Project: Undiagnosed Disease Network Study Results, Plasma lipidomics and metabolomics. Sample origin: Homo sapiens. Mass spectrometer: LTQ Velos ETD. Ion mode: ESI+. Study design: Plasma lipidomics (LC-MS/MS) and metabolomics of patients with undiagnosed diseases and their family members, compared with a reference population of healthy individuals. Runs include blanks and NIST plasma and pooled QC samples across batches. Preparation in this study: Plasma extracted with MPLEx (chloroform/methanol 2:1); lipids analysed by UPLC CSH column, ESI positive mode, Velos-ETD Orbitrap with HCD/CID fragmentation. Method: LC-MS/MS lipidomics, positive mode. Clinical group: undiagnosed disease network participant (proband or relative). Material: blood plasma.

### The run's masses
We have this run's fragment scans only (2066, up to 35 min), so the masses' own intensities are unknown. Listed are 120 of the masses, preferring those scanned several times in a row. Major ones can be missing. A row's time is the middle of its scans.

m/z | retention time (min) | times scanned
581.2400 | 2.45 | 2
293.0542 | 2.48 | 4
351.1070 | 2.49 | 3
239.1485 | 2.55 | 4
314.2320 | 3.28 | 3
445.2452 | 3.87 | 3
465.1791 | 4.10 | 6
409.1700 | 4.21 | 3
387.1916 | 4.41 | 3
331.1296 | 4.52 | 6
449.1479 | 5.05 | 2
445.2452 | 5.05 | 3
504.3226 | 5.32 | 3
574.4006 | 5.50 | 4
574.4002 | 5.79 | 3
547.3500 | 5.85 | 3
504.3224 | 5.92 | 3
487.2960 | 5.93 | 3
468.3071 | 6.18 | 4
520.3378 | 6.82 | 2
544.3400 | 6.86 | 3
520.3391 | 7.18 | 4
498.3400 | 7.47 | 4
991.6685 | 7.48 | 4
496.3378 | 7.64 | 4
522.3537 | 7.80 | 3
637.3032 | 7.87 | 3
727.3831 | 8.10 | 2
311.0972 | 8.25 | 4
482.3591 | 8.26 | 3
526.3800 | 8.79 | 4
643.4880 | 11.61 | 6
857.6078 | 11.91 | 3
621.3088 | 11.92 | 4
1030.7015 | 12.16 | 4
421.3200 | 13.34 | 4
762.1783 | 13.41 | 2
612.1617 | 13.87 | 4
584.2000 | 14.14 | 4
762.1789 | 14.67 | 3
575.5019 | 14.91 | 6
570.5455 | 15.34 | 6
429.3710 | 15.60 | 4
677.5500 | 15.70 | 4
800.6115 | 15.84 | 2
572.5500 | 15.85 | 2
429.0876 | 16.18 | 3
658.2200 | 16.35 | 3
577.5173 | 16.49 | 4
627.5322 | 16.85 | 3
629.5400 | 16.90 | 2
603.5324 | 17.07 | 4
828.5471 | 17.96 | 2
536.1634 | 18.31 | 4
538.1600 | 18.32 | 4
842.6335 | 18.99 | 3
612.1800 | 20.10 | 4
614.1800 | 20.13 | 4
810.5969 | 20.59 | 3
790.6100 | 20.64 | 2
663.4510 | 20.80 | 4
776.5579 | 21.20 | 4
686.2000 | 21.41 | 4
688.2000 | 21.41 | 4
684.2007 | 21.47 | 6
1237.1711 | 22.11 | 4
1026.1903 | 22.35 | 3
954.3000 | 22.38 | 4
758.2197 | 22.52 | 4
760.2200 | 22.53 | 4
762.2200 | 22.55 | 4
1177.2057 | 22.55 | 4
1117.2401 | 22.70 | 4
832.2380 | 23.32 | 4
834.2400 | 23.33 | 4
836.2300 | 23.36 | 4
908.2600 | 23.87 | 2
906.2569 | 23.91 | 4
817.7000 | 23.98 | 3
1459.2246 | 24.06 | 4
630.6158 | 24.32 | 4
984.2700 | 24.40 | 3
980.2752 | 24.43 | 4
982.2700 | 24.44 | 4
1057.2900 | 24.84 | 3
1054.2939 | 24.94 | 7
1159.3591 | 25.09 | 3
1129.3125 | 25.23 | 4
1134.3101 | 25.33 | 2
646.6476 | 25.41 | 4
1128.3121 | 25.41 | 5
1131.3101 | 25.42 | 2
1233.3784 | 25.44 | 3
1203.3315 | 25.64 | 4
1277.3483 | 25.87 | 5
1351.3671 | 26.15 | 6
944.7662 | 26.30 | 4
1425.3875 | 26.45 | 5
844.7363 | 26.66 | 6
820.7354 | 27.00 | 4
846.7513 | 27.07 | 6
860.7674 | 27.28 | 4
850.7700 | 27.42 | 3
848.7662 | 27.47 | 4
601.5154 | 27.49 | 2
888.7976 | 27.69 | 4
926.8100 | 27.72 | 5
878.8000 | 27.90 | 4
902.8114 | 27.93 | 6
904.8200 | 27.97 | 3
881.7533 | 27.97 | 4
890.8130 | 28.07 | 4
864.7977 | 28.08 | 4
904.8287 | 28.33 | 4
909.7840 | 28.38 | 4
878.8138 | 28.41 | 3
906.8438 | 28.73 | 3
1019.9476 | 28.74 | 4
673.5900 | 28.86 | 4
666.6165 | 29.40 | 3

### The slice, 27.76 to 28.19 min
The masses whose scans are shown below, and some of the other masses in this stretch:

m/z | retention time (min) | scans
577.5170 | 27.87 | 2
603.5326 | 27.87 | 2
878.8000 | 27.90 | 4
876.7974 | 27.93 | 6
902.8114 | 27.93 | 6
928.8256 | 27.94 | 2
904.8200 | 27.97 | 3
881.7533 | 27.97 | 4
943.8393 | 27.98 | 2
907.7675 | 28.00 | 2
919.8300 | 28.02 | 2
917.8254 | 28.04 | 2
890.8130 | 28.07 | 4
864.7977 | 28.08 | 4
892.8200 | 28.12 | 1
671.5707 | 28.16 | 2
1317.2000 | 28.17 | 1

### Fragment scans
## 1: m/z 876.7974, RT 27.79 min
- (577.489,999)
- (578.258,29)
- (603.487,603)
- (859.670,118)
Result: Ion formula C55H106NO6+; adduct and structure open. This scan alone may not settle the call. Much of the strong signal is not assigned to this ion.

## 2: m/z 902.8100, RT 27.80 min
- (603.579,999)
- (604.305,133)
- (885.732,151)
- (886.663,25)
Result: Ion formula C57H108NO6+; adduct and structure open. This scan alone may not settle the call.

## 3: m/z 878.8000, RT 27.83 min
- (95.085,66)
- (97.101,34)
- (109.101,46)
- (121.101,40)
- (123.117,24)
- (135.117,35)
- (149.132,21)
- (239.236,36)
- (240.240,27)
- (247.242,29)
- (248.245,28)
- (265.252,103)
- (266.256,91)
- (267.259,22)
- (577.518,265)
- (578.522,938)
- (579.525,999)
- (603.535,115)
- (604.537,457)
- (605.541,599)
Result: Best ion formula, uncertain: C55H106NO6+. The selected precursor is its M+2 isotope peak.

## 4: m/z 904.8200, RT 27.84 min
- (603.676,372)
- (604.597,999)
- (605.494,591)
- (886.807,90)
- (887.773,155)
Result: Best ion formula, uncertain: C57H108NO6+. The selected precursor is its M+2 isotope peak.

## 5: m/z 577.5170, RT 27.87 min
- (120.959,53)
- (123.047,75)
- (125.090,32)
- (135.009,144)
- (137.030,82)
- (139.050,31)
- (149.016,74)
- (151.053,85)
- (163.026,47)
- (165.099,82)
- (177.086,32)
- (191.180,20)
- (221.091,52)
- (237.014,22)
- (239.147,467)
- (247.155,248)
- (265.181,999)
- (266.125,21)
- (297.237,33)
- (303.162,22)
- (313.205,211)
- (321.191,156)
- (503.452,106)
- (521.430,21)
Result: Ion formula C37H69O4+; adduct and structure open. This scan alone may not settle the call.

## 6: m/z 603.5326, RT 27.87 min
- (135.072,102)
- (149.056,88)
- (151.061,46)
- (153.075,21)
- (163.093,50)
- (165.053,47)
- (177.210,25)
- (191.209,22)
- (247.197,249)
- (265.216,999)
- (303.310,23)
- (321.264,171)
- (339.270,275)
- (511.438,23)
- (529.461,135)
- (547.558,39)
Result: C39H71O4+; most likely C39H72O5 as [M+H-H2O]+. No structure assigned. Likely class: Glycerolipids. This scan alone may not settle the call.
Fragment ions: 265.216: C17H29O2+ | 529.461: C35H61O3+ loss of C4H10O

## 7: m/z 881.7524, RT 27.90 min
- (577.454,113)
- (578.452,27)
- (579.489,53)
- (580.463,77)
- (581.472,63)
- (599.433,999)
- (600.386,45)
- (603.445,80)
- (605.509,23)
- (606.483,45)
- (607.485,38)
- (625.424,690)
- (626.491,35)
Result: Ion formula C55H102NaO6+; adduct and structure open. This scan alone may not settle the call.

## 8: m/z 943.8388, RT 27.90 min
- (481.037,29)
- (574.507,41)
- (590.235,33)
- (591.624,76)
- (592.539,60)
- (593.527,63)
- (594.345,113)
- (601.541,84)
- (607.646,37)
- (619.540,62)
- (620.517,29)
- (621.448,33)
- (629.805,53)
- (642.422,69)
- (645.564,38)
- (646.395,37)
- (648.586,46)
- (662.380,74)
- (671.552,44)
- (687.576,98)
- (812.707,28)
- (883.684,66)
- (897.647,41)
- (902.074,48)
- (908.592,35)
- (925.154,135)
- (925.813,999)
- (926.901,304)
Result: Best ion formula, uncertain: C59H111N2O6+. Another ion of the same compound would help confirm this.

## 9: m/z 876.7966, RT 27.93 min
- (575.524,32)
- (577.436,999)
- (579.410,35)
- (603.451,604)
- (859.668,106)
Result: Best ion formula, uncertain: C55H106NO6+. Much of the strong signal is not assigned to this ion.

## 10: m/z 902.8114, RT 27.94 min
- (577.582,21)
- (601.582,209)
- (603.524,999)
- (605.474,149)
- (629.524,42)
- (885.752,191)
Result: Ion formula C57H108NO6+; adduct and structure open. This scan alone may not settle the call.

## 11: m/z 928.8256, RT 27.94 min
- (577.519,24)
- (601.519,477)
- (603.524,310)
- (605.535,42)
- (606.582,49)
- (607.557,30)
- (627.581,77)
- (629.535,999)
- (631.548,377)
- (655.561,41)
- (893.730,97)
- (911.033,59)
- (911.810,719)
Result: Ion formula C59H108NO6+; adduct and structure open. Likely class: Glycerolipids. The selected precursor is its M+2 isotope peak.

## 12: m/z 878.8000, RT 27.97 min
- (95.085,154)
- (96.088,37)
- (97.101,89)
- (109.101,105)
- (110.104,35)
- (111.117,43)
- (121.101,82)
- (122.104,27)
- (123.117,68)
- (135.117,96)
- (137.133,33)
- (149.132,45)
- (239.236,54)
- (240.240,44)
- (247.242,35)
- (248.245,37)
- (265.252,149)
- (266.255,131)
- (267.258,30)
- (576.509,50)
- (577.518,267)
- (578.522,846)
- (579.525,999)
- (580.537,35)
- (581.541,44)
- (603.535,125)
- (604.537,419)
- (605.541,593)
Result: Best ion formula, uncertain: C55H106NO6+. The selected precursor is its M+2 isotope peak.

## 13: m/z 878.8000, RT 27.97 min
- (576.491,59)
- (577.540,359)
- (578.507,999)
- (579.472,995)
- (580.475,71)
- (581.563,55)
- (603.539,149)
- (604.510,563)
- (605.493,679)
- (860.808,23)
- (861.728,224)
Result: Best ion formula, uncertain: C55H106NO6+. The selected precursor is its M+2 isotope peak.

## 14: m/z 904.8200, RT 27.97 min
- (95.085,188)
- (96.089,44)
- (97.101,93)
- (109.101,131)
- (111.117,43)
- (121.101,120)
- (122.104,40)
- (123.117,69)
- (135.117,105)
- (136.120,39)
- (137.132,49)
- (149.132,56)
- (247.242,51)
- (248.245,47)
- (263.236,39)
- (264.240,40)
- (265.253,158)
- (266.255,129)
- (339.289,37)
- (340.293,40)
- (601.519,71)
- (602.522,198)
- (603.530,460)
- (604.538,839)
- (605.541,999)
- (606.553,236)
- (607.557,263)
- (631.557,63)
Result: Best ion formula, uncertain: C57H108NO6+. The selected precursor is its M+2 isotope peak.

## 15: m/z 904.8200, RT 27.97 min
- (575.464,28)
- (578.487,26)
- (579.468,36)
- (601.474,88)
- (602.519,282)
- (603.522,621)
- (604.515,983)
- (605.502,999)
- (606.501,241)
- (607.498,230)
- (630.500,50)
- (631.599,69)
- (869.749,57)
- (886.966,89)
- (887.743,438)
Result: Best ion formula, uncertain: C57H108NO6+. The selected precursor is its M+2 isotope peak.

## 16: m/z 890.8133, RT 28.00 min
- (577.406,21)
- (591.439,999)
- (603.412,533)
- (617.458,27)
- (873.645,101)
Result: Best ion formula, uncertain: C56H108NO6+. Much of the strong signal is not assigned to this ion.

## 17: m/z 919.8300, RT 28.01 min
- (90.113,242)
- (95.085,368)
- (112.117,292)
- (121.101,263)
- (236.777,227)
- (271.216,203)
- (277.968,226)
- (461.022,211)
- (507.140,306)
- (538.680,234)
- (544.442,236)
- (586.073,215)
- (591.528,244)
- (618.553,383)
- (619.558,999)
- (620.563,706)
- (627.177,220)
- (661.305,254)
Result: Best ion formula, uncertain: C57H109N2O6+. The selected precursor is its M+2 isotope peak.

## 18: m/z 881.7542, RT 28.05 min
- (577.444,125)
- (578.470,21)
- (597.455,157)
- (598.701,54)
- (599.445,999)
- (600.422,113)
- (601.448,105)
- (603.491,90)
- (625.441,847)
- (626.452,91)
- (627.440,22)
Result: Ion formula C55H102NaO6+; adduct and structure open. This scan alone may not settle the call. Much of the strong signal is not assigned to this ion.

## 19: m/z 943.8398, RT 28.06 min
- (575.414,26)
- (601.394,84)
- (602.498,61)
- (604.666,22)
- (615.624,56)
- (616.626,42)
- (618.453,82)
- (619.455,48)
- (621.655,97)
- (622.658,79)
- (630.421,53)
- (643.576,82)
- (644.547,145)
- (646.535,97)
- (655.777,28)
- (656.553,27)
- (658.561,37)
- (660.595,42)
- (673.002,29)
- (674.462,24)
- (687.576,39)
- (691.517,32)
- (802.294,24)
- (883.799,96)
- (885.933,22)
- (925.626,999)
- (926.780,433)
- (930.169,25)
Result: Best ion formula, uncertain: C59H111N2O6+. Another ion of the same compound would help confirm this. Much of the strong signal is not assigned to this ion.

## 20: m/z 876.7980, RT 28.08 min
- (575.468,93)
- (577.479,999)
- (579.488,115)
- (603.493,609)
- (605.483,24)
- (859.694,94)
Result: Best ion formula, uncertain: C55H106NO6+.
Fragment ions: 577.479: C36H65O5+

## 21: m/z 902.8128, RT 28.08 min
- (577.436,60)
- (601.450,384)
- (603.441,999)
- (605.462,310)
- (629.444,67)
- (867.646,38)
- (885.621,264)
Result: Best ion formula, uncertain: C57H108NO6+. Much of the strong signal is not assigned to this ion.

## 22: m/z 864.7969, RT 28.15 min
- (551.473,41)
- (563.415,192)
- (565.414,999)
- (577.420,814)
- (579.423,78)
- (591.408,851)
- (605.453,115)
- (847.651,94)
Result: Best ion formula, uncertain: C54H106NO6+. This scan alone may not settle the call. Much of the strong signal is not assigned to this ion.

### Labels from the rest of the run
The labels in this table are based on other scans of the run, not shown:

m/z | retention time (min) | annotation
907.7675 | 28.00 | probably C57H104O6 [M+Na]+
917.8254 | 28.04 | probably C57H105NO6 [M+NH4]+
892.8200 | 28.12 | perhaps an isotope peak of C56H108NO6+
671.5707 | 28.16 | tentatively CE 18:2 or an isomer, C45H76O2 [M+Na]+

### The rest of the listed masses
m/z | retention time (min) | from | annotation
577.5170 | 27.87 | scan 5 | probably C37H69O4+
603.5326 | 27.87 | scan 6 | probably C39H72O5 [M+H-H2O]+
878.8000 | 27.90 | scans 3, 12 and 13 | perhaps an isotope peak of C55H106NO6+
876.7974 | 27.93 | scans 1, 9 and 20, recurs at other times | probably C55H106NO6+ (the spectrum may be mixed) (perhaps background, or a peak's tail)
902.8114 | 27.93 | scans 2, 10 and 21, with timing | probably [M+NH4]+ of the molecule that gives 907.7675 (C57H104O6)
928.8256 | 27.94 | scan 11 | perhaps an isotope peak of C59H108NO6+
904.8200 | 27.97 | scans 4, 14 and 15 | perhaps an isotope peak of C57H108NO6+
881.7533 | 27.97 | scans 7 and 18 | probably C55H102NaO6+
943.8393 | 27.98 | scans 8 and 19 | tentatively C59H111N2O6+
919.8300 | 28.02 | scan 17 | perhaps an isotope peak of C57H109N2O6+
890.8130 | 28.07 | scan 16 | tentatively C56H108NO6+ (the spectrum may be mixed)
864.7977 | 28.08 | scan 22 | tentatively C54H106NO6+ (the spectrum may be mixed)
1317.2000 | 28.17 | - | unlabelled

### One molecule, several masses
- At 28.00 min, 2 masses probably come from one molecule, C57H104O6: 907.7675 [M+Na]+ and 902.8114 [M+NH4]+.